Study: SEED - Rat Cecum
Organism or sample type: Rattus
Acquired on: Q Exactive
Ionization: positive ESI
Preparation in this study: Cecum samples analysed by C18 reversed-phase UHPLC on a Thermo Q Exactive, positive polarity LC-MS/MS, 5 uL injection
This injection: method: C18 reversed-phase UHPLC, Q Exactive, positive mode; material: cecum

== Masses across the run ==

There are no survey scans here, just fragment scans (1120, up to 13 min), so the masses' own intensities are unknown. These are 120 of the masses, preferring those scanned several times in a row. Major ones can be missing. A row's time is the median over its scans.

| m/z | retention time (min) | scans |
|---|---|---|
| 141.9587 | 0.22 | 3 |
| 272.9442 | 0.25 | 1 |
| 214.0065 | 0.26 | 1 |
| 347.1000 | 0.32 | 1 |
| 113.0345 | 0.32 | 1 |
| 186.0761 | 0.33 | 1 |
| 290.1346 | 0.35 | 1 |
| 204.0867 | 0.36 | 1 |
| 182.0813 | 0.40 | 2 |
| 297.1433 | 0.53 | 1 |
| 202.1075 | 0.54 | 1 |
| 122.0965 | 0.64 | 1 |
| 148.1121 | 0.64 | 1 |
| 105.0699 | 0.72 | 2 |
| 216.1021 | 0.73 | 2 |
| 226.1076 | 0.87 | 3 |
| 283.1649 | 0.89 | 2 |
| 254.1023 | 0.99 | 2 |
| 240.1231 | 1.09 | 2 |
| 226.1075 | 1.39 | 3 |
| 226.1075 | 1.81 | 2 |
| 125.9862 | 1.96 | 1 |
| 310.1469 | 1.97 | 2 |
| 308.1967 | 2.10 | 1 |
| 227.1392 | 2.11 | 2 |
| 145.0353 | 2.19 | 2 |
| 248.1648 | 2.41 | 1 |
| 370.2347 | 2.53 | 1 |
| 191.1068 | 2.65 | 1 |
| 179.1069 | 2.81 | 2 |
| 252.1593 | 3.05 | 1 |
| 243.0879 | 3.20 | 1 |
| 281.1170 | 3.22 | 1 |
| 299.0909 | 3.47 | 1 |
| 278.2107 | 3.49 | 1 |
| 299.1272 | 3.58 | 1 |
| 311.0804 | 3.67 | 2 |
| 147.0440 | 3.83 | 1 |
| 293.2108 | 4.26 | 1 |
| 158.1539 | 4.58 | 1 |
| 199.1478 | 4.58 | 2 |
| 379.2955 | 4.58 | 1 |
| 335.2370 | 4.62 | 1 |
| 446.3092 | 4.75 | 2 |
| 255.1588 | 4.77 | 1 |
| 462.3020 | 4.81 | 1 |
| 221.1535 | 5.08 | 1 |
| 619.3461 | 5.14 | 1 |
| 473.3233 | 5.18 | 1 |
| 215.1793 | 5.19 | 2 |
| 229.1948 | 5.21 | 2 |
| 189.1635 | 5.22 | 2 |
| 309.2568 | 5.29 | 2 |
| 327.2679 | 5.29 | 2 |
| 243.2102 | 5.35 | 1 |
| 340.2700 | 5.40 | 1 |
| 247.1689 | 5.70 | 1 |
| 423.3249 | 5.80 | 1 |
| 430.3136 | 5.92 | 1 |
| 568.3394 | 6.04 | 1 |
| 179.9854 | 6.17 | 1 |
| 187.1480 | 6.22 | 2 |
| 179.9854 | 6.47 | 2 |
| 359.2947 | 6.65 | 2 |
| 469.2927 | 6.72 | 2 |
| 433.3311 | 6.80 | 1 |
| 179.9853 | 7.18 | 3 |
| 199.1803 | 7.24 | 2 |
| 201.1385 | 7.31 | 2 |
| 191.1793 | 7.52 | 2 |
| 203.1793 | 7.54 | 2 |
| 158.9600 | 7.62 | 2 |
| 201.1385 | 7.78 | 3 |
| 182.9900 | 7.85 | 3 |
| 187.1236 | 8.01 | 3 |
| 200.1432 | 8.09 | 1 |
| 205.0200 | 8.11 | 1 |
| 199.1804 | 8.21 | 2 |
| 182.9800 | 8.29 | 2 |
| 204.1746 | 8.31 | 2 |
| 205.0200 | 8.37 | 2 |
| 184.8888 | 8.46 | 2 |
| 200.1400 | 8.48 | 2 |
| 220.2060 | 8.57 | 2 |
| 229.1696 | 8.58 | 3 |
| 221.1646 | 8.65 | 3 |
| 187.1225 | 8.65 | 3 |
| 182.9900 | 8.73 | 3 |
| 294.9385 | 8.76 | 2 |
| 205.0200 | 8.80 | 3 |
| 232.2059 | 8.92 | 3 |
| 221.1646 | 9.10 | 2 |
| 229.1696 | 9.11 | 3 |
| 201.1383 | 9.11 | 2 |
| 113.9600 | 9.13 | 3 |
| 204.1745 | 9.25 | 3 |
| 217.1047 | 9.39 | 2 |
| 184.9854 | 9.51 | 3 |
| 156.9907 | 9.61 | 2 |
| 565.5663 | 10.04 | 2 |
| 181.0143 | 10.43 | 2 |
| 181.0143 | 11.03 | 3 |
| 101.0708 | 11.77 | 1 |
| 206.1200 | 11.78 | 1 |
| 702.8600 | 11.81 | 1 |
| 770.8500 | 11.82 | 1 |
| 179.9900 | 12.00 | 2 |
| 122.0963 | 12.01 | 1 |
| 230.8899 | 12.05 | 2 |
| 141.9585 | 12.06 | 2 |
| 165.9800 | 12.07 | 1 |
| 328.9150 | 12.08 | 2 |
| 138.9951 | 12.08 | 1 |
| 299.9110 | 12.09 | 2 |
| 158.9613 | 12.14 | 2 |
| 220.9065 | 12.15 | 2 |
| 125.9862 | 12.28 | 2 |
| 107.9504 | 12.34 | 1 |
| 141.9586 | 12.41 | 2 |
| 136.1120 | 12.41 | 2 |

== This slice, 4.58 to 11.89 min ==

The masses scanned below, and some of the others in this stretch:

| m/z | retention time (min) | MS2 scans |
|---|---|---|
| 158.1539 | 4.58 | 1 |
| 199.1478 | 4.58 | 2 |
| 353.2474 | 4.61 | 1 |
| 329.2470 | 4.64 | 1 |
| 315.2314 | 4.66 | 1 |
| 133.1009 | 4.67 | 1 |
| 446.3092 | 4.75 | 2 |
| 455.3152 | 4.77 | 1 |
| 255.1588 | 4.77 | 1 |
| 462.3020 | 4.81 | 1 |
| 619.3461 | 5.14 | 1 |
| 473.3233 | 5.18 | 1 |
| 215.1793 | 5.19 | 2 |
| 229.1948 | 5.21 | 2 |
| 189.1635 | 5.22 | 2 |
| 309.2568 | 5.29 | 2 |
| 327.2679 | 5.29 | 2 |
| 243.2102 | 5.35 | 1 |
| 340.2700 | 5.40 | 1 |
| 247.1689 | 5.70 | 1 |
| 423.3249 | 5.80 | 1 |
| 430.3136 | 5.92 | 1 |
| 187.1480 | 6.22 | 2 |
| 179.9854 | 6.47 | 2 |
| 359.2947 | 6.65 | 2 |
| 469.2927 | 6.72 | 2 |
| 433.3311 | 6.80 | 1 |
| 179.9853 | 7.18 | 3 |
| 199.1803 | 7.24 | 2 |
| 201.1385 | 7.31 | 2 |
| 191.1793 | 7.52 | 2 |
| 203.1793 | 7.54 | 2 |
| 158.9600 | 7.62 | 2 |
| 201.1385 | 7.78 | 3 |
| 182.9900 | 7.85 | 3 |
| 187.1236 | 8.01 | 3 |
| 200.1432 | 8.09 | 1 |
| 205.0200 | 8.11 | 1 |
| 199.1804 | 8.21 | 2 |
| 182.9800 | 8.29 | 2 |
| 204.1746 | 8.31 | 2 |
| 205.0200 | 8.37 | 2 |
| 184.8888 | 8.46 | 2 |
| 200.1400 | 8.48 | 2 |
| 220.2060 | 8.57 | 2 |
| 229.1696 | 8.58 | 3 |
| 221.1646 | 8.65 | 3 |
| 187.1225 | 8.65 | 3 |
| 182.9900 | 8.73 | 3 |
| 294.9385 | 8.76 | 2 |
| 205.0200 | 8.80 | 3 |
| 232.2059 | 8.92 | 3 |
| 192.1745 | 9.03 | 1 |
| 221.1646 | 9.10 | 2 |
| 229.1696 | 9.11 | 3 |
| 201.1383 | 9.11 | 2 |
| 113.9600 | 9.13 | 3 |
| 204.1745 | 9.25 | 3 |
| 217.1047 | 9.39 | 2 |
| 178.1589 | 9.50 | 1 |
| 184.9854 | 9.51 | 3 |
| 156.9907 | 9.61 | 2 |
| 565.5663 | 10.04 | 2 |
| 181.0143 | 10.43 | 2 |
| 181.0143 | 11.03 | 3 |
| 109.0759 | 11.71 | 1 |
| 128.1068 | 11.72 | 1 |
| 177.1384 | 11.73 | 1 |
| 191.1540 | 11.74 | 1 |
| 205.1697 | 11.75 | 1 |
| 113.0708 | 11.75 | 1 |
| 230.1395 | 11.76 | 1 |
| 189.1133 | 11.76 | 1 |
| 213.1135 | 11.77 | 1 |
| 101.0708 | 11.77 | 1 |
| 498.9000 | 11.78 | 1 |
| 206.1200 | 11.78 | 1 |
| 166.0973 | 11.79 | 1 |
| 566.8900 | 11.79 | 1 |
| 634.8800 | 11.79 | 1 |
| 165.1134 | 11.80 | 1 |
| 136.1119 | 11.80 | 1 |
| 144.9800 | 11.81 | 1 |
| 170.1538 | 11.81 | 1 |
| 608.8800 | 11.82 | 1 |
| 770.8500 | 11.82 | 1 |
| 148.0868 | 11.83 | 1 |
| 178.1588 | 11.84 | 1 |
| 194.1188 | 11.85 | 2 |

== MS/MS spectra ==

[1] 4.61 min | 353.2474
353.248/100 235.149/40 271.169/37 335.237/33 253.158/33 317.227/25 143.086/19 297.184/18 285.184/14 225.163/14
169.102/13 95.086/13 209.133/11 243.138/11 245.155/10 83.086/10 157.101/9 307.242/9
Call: Ion formula C24H33O2+; adduct and structure open. Class: Steroids and steroid derivatives.
Assigned peaks: 83.086 C6H11+; 95.086 C7H11+; 143.086 C11H11+; 157.101 C12H13+; 169.102 C13H13+; 209.133 C16H17+; 225.163 C17H21+; 235.149 C18H19+; 243.138 C16H19O2+; 245.155 C16H21O2+; 253.158 C18H21O+; 271.169 C18H23O2+ (C6H10 lost); 285.184 C19H25O2+ (C5H8 lost); 297.184 C20H25O2+ (C4H8 lost); 307.242 C23H31+ (CH2O2 lost); 317.227 C24H29+ (2 H2O lost); 335.237 C24H31O+ (H2O lost); 353.248 C24H33O2+ precursor

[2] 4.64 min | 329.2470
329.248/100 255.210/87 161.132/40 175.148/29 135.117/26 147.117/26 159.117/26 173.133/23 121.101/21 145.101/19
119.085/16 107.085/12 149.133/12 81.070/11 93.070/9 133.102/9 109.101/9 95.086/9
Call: Ion formula C22H33O2+; adduct and structure open.
Assigned peaks: 81.070 C6H9+; 93.070 C7H9+; 95.086 C7H11+; 107.085 C8H11+; 109.101 C8H13+; 119.085 C9H11+; 121.101 C9H13+; 133.102 C10H13+; 135.117 C10H15+; 145.101 C11H13+; 147.117 C11H15+; 149.133 C11H17+; 159.117 C12H15+; 161.132 C12H17+; 173.133 C13H17+; 175.148 C13H19+; 255.210 C19H27+ (C3H6O2 lost); 329.248 C22H33O2+ precursor

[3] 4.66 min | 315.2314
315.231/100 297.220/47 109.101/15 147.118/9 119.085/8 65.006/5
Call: C21H31O2+; most likely C21H30O2 as [M+H]+. No structure assigned. Class: Steroids and steroid derivatives.
Assigned peaks: 109.101 C8H13+; 119.085 C9H11+; 147.118 C11H15+; 297.220 C21H29O+ (H2O lost); 315.231 C21H31O2+ precursor
Chance of each structure for C21H30O2 [M+H]+: 16-Dehydropregnenolone, CC(=O)C1=CCC2C3CC=C4CC(O)CCC4(C)C3CCC12C, p=0.37; CC=C1C(=O)CC2C3CC=C4CC(O)CCC4(C)C3CCC12C, p=0.13; COC1=CC2=CCC3C4CCC(=O)C4(C)CCC3C2(C)CC1C, p=0.06; not listed, p=0.44

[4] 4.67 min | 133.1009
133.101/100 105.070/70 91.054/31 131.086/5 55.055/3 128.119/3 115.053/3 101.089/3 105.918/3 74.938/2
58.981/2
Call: Ion formula C10H13+; adduct and structure open.
Assigned peaks: 55.055 C4H7+ (C6H6 lost); 91.054 C7H7+ (C3H6 lost); 105.070 C8H9+ (C2H4 lost); 133.101 C10H13+ precursor

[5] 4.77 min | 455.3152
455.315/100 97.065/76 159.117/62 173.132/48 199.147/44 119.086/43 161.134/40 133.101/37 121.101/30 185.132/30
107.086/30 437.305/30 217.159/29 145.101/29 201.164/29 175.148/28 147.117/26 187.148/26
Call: Level 3: related to the [M+H-H2O]+ ion of enoxolone, CC1(C(=O)O)CCC2(C)CCC3(C)C(=CC(=O)C4C5(C)CCC(O)C(C)(C)C5CCC43C)C2C1, with +O -CH2 (+1.9793 Da). Ion formula C29H43O4+. The link is tentative.
Assigned peaks: 97.065 C6H9O+; 107.086 C8H11+; 119.086 C9H11+; 121.101 C9H13+; 133.101 C10H13+; 145.101 C11H13+; 147.117 C11H15+; 159.117 C12H15+; 173.132 C13H17+; 175.148 C13H19+; 185.132 C14H17+; 187.148 C14H19+; 199.147 C15H19+; 201.164 C15H21+; 217.159 C15H21O+; 437.305 C29H41O3+ (H2O lost); 455.315 C29H43O4+ precursor

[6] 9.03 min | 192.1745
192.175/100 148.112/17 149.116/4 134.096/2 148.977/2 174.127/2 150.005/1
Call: Ion formula C13H22N+; adduct and structure open.
Assigned peaks: 134.096 C9H12N+ (C4H10 lost); 148.112 C10H14N+ (C3H8 lost); 192.175 C13H22N+ precursor

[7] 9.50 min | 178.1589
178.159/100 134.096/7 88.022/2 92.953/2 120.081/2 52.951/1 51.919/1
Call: C12H20N+; most likely C12H19N as [M+H]+. No structure assigned.
Assigned peaks: 120.081 C8H10N+ (C4H10 lost); 134.096 C9H12N+ (C3H8 lost); 178.159 C12H20N+ precursor
Chance of each structure: triethyl(phenyl)azanium, CC[N+](CC)(CC)c1ccccc1 as [M]+, p=0.05; 5-ethyl-N-methyl-2-propan-2-ylaniline, CCc1ccc(C(C)C)c(NC)c1 as [M+H]+, p=0.04; 4-heptan-4-ylpyridine, CCCC(CCC)c1ccncc1 as [M+H]+, p=0.04; not listed, p=0.87

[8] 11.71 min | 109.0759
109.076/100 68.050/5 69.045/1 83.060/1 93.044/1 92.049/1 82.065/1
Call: Ion formula C6H9N2+; adduct and structure open.
Assigned peaks: 68.050 C4H6N+ (C2H3N lost); 69.045 C3H5N2+ (C3H4 lost); 82.065 C5H8N+ (HCN lost); 83.060 C4H7N2+ (C2H2 lost); 92.049 C6H6N+ (NH3 lost); 93.044 C5H5N2+ (CH4 lost); 109.076 C6H9N2+ precursor

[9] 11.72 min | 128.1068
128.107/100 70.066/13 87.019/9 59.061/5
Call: Ion formula C7H14NO+; adduct and structure open.

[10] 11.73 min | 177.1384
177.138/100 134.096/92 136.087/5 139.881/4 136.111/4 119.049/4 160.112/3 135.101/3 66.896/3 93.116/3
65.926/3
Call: C11H17N2+; most likely C11H16N2 as [M+H]+. No structure assigned.
Assigned peaks: 134.096 C9H12N+ (C2H5N lost); 136.111 C9H14N+ (C2H3N lost); 177.138 C11H17N2+ precursor
Chance of each structure for C11H16N2 [M+H]+: 1-(3-Methylphenyl)piperazine, Cc1cccc(N2CCNCC2)c1, p=0.20; 1-(4-methylphenyl)piperazine, Cc1ccc(N2CCNCC2)cc1, p=0.05; Ortho-Methylphenylpiperazine, Cc1ccccc1N1CCNCC1, p=0.03; 1-methyl-3-phenylpiperazine, CN1CCNC(c2ccccc2)C1, p=0.03; not listed, p=0.69

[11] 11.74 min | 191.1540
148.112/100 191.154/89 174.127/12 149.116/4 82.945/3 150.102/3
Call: C12H19N2+; most likely C12H18N2 as [M+H]+. No structure assigned.
Assigned peaks: 148.112 C10H14N+ (C2H5N lost); 174.127 C12H16N+ (NH3 lost); 191.154 C12H19N2+ precursor

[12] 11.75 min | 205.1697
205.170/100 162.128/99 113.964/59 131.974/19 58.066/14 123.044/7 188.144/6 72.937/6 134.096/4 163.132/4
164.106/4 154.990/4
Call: C13H21N2+; most likely C13H20N2 as [M+H]+. No structure assigned.
Assigned peaks: 58.066 C3H8N+; 134.096 C9H12N+ (C4H9N lost); 162.128 C11H16N+ (C2H5N lost); 188.144 C13H18N+ (NH3 lost); 205.170 C13H21N2+ precursor
Chance of each structure for C13H20N2 [M+H]+: 1-(3,5-dimethylphenyl)-1,4-diazepane, Cc1cc(C)cc(N2CCCNCC2)c1, p=0.09; 1-(2,6-dimethylphenyl)-1,4-diazepane, Cc1cccc(C)c1N1CCCNCC1, p=0.05; 1-(3,4-dimethylphenyl)-1,4-diazepane, Cc1ccc(N2CCCNCC2)cc1C, p=0.05; not listed, p=0.81

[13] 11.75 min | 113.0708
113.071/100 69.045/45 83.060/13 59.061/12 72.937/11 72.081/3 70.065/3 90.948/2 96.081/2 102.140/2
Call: C5H9N2O+; most likely C5H8N2O as [M+H]+. No structure assigned.
Assigned peaks: 59.061 C2H7N2+ (C3H2O lost); 69.045 C3H5N2+ (C2H4O lost); 70.065 C4H8N+ (HNCO lost); 83.060 C4H7N2+ (CH2O lost); 113.071 C5H9N2O+ precursor
Chance of each structure for C5H8N2O [M+H]+: OCCn1ccnc1, p=0.17; not listed, p=0.83

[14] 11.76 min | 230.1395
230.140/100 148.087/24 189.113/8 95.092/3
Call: Best ion formula, uncertain: C12H16N5+.
Assigned peaks: 148.087 C8H10N3+ (C4H6N2 lost); 189.113 C10H13N4+ (C2H3N lost); 230.140 C12H16N5+ precursor

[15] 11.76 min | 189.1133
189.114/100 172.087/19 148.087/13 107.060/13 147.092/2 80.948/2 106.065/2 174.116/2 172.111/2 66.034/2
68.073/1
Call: Ion formula C10H13N4+; adduct and structure open.
Assigned peaks: 66.034 C4H4N+; 106.065 C7H8N+ (C3H5N3 lost); 107.060 C6H7N2+ (C4H6N2 lost); 147.092 C9H11N2+ (CH2N2 lost); 148.087 C8H10N3+ (C2H3N lost); 172.087 C10H10N3+ (NH3 lost); 189.114 C10H13N4+ precursor

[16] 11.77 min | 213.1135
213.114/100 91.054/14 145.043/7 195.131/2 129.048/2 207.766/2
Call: C12H13N4+; most likely C12H12N4 as [M+H]+. No structure assigned. This scan alone may not settle the call.
Assigned peaks: 91.054 C7H7+; 213.114 C12H13N4+ precursor

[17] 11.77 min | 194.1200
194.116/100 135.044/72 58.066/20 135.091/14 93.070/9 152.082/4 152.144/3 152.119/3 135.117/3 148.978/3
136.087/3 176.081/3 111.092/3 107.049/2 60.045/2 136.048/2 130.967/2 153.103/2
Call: Best ion formula, uncertain: C11H16NO2+.
Assigned peaks: 58.066 C3H8N+; 93.070 C7H9+; 135.044 C8H7O2+ (C3H9N lost); 135.117 C10H15+ (CHNO2 lost); 194.116 C11H16NO2+ precursor

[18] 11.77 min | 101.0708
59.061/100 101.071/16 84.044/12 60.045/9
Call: C4H9N2O+; most likely C4H8N2O as [M+H]+. No structure assigned.
Assigned peaks: 59.061 C2H7N2+ (C2H2O lost); 60.045 C2H6NO+ (C2H3N lost); 84.044 C4H6NO+ (NH3 lost); 101.071 C4H9N2O+ precursor

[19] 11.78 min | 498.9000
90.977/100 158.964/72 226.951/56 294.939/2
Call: Reads as salt cluster ion.

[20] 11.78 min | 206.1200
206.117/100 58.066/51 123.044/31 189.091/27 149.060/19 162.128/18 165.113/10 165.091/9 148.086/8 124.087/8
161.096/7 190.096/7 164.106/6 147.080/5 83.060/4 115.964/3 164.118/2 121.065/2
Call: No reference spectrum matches. No confident formula. Fragments with one fitting formula: 58.066 C3H8N+.

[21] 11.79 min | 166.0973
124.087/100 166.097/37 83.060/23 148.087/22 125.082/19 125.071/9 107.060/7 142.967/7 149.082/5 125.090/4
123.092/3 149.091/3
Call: C8H12N3O+; most likely C8H11N3O as [M+H]+. No structure assigned.
Assigned peaks: 83.060 C4H7N2+ (C4H5NO lost); 107.060 C6H7N2+ (C2H5NO lost); 124.087 C6H10N3+ (C2H2O lost); 125.071 C6H9N2O+ (C2H3N lost); 148.087 C8H10N3+ (H2O lost); 166.097 C8H12N3O+ precursor
Chance of each structure for C8H11N3O [M+H]+: N-(2,5-dimethylpyrimidin-4-yl)acetamide, CC(=O)Nc1nc(C)ncc1C (in silico), p=0.09; CC(=O)Nc1cnc(C)nc1C (in silico), p=0.04; CC(=O)Nc1nc(C)cnc1C (in silico), p=0.04; not listed, p=0.83

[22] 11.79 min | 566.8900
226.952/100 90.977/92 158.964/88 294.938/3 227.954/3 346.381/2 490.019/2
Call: Reads as salt cluster ion.

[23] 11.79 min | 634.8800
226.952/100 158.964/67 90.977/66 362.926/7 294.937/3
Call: Reads as salt cluster ion.

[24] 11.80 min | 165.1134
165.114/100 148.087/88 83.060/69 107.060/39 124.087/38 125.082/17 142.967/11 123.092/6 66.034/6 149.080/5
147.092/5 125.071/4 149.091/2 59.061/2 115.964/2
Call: Ion formula C8H13N4+; adduct and structure open.
Assigned peaks: 66.034 C4H4N+ (C4H9N3 lost); 83.060 C4H7N2+ (C4H6N2 lost); 107.060 C6H7N2+ (C2H6N2 lost); 123.092 C7H11N2+ (CH2N2 lost); 124.087 C6H10N3+ (C2H3N lost); 125.082 C5H9N4+ (C3H4 lost); 148.087 C8H10N3+ (NH3 lost); 165.114 C8H13N4+ precursor

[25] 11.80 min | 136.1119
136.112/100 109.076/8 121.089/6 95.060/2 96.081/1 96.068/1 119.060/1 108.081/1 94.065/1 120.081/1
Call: Ion formula C9H14N+; adduct and structure open.

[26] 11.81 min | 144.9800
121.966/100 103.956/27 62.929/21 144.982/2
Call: Reads as inorganic or metal-containing ion. This scan alone may not settle the call.

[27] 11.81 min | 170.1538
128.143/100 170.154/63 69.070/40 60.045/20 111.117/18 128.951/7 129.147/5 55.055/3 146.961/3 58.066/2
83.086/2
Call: Ion formula C10H20NO+; adduct and structure open.
Assigned peaks: 60.045 C2H6NO+; 69.070 C5H9+; 111.117 C8H15+ (C2H5NO lost); 128.143 C8H18N+ (C2H2O lost); 170.154 C10H20NO+ precursor

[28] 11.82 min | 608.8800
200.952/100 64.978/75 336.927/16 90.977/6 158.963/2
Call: Reads as inorganic or metal-containing ion.

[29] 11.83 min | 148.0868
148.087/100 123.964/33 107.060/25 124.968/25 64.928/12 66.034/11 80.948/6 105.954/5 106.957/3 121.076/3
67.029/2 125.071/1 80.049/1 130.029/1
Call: Best ion formula, uncertain: C8H10N3+.

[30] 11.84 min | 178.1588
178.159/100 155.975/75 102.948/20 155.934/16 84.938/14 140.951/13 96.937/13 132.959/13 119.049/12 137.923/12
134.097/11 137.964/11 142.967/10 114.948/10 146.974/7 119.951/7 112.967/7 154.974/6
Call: Reads as inorganic or metal-containing ion.

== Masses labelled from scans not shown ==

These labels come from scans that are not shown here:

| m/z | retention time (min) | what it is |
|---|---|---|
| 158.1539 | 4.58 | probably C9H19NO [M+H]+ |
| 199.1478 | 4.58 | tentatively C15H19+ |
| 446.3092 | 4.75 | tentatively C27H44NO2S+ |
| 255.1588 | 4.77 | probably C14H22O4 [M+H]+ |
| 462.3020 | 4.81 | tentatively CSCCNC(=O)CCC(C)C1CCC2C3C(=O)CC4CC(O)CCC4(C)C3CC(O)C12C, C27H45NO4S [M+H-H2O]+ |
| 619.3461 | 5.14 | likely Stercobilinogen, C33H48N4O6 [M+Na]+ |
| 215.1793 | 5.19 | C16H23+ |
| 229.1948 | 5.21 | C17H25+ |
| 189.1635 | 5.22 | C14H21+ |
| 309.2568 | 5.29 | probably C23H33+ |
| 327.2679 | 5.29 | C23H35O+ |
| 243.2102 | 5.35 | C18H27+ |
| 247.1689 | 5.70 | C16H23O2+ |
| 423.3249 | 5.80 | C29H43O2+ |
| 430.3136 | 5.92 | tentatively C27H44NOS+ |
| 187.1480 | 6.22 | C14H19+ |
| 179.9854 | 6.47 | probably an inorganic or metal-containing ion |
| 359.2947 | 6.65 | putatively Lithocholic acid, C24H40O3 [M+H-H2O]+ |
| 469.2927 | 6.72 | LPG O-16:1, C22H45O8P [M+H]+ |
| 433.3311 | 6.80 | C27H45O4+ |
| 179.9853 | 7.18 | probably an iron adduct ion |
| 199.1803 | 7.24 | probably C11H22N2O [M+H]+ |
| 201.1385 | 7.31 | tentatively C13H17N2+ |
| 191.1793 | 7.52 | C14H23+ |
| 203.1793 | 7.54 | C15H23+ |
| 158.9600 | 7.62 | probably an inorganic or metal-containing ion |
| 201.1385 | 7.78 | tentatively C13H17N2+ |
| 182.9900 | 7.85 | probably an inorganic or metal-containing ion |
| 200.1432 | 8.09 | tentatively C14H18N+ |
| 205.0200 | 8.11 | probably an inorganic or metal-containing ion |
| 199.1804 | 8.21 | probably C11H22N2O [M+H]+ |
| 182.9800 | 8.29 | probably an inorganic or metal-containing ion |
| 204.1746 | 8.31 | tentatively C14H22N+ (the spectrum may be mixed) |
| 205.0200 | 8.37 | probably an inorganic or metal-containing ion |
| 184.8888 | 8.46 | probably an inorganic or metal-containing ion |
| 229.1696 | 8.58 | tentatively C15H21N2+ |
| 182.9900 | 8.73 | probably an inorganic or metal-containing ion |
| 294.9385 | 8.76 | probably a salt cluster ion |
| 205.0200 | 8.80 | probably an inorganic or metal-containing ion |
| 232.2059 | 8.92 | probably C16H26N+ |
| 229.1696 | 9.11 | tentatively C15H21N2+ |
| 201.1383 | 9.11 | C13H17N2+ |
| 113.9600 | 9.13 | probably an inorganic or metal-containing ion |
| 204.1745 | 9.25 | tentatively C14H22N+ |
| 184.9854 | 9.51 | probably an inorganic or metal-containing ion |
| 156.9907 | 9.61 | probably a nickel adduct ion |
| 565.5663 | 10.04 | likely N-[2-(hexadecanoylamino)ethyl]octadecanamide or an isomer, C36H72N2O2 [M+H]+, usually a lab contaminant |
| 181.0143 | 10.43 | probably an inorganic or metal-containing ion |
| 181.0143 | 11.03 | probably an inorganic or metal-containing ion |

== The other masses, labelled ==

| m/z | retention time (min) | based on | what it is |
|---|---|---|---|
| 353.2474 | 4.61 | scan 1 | C24H33O2+ |
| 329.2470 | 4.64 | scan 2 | C22H33O2+ |
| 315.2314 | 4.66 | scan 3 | probably C21H30O2 [M+H]+ |
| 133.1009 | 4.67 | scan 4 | C10H13+ |
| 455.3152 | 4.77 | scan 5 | C29H43O4+ |
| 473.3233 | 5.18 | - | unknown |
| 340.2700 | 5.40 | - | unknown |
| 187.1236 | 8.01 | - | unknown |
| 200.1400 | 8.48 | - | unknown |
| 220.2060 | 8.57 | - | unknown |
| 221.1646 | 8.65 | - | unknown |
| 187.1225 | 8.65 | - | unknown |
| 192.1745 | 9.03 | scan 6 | C13H22N+ |
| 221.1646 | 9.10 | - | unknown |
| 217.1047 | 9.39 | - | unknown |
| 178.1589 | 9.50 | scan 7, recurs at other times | probably C12H19N [M+H]+ (perhaps background, or a peak's tail) |
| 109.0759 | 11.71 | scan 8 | C6H9N2+ |
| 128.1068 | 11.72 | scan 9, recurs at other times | probably C7H14NO+ (perhaps background, or a peak's tail) |
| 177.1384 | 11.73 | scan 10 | probably C11H16N2 [M+H]+ |
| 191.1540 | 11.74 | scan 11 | probably C12H18N2 [M+H]+ |
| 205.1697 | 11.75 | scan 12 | probably C13H20N2 [M+H]+ |
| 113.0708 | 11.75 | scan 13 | probably C5H8N2O [M+H]+ |
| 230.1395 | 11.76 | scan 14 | tentatively C12H16N5+ |
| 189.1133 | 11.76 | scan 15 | C10H13N4+ |
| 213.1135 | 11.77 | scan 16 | probably C12H12N4 [M+H]+ |
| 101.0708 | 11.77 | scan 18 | probably C4H8N2O [M+H]+ |
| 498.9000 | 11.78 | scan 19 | probably a salt cluster ion |
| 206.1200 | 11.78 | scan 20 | unknown |
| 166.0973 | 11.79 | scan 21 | probably C8H11N3O [M+H]+ |
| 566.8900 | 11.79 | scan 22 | probably a salt cluster ion |
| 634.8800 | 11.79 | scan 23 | probably a salt cluster ion |
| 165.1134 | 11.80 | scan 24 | C8H13N4+ |
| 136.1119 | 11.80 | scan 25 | probably C9H14N+ |
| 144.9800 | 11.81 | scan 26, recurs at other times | probably an inorganic or metal-containing ion (perhaps background, or a peak's tail) |
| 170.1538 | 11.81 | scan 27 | C10H20NO+ |
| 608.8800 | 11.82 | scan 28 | probably an inorganic or metal-containing ion |
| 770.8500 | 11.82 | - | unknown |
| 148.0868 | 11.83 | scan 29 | tentatively C8H10N3+ |
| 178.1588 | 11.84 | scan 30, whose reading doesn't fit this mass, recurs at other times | unknown (perhaps background, or a peak's tail) |
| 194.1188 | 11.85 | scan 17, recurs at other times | tentatively C11H16NO2+ (perhaps background, or a peak's tail) |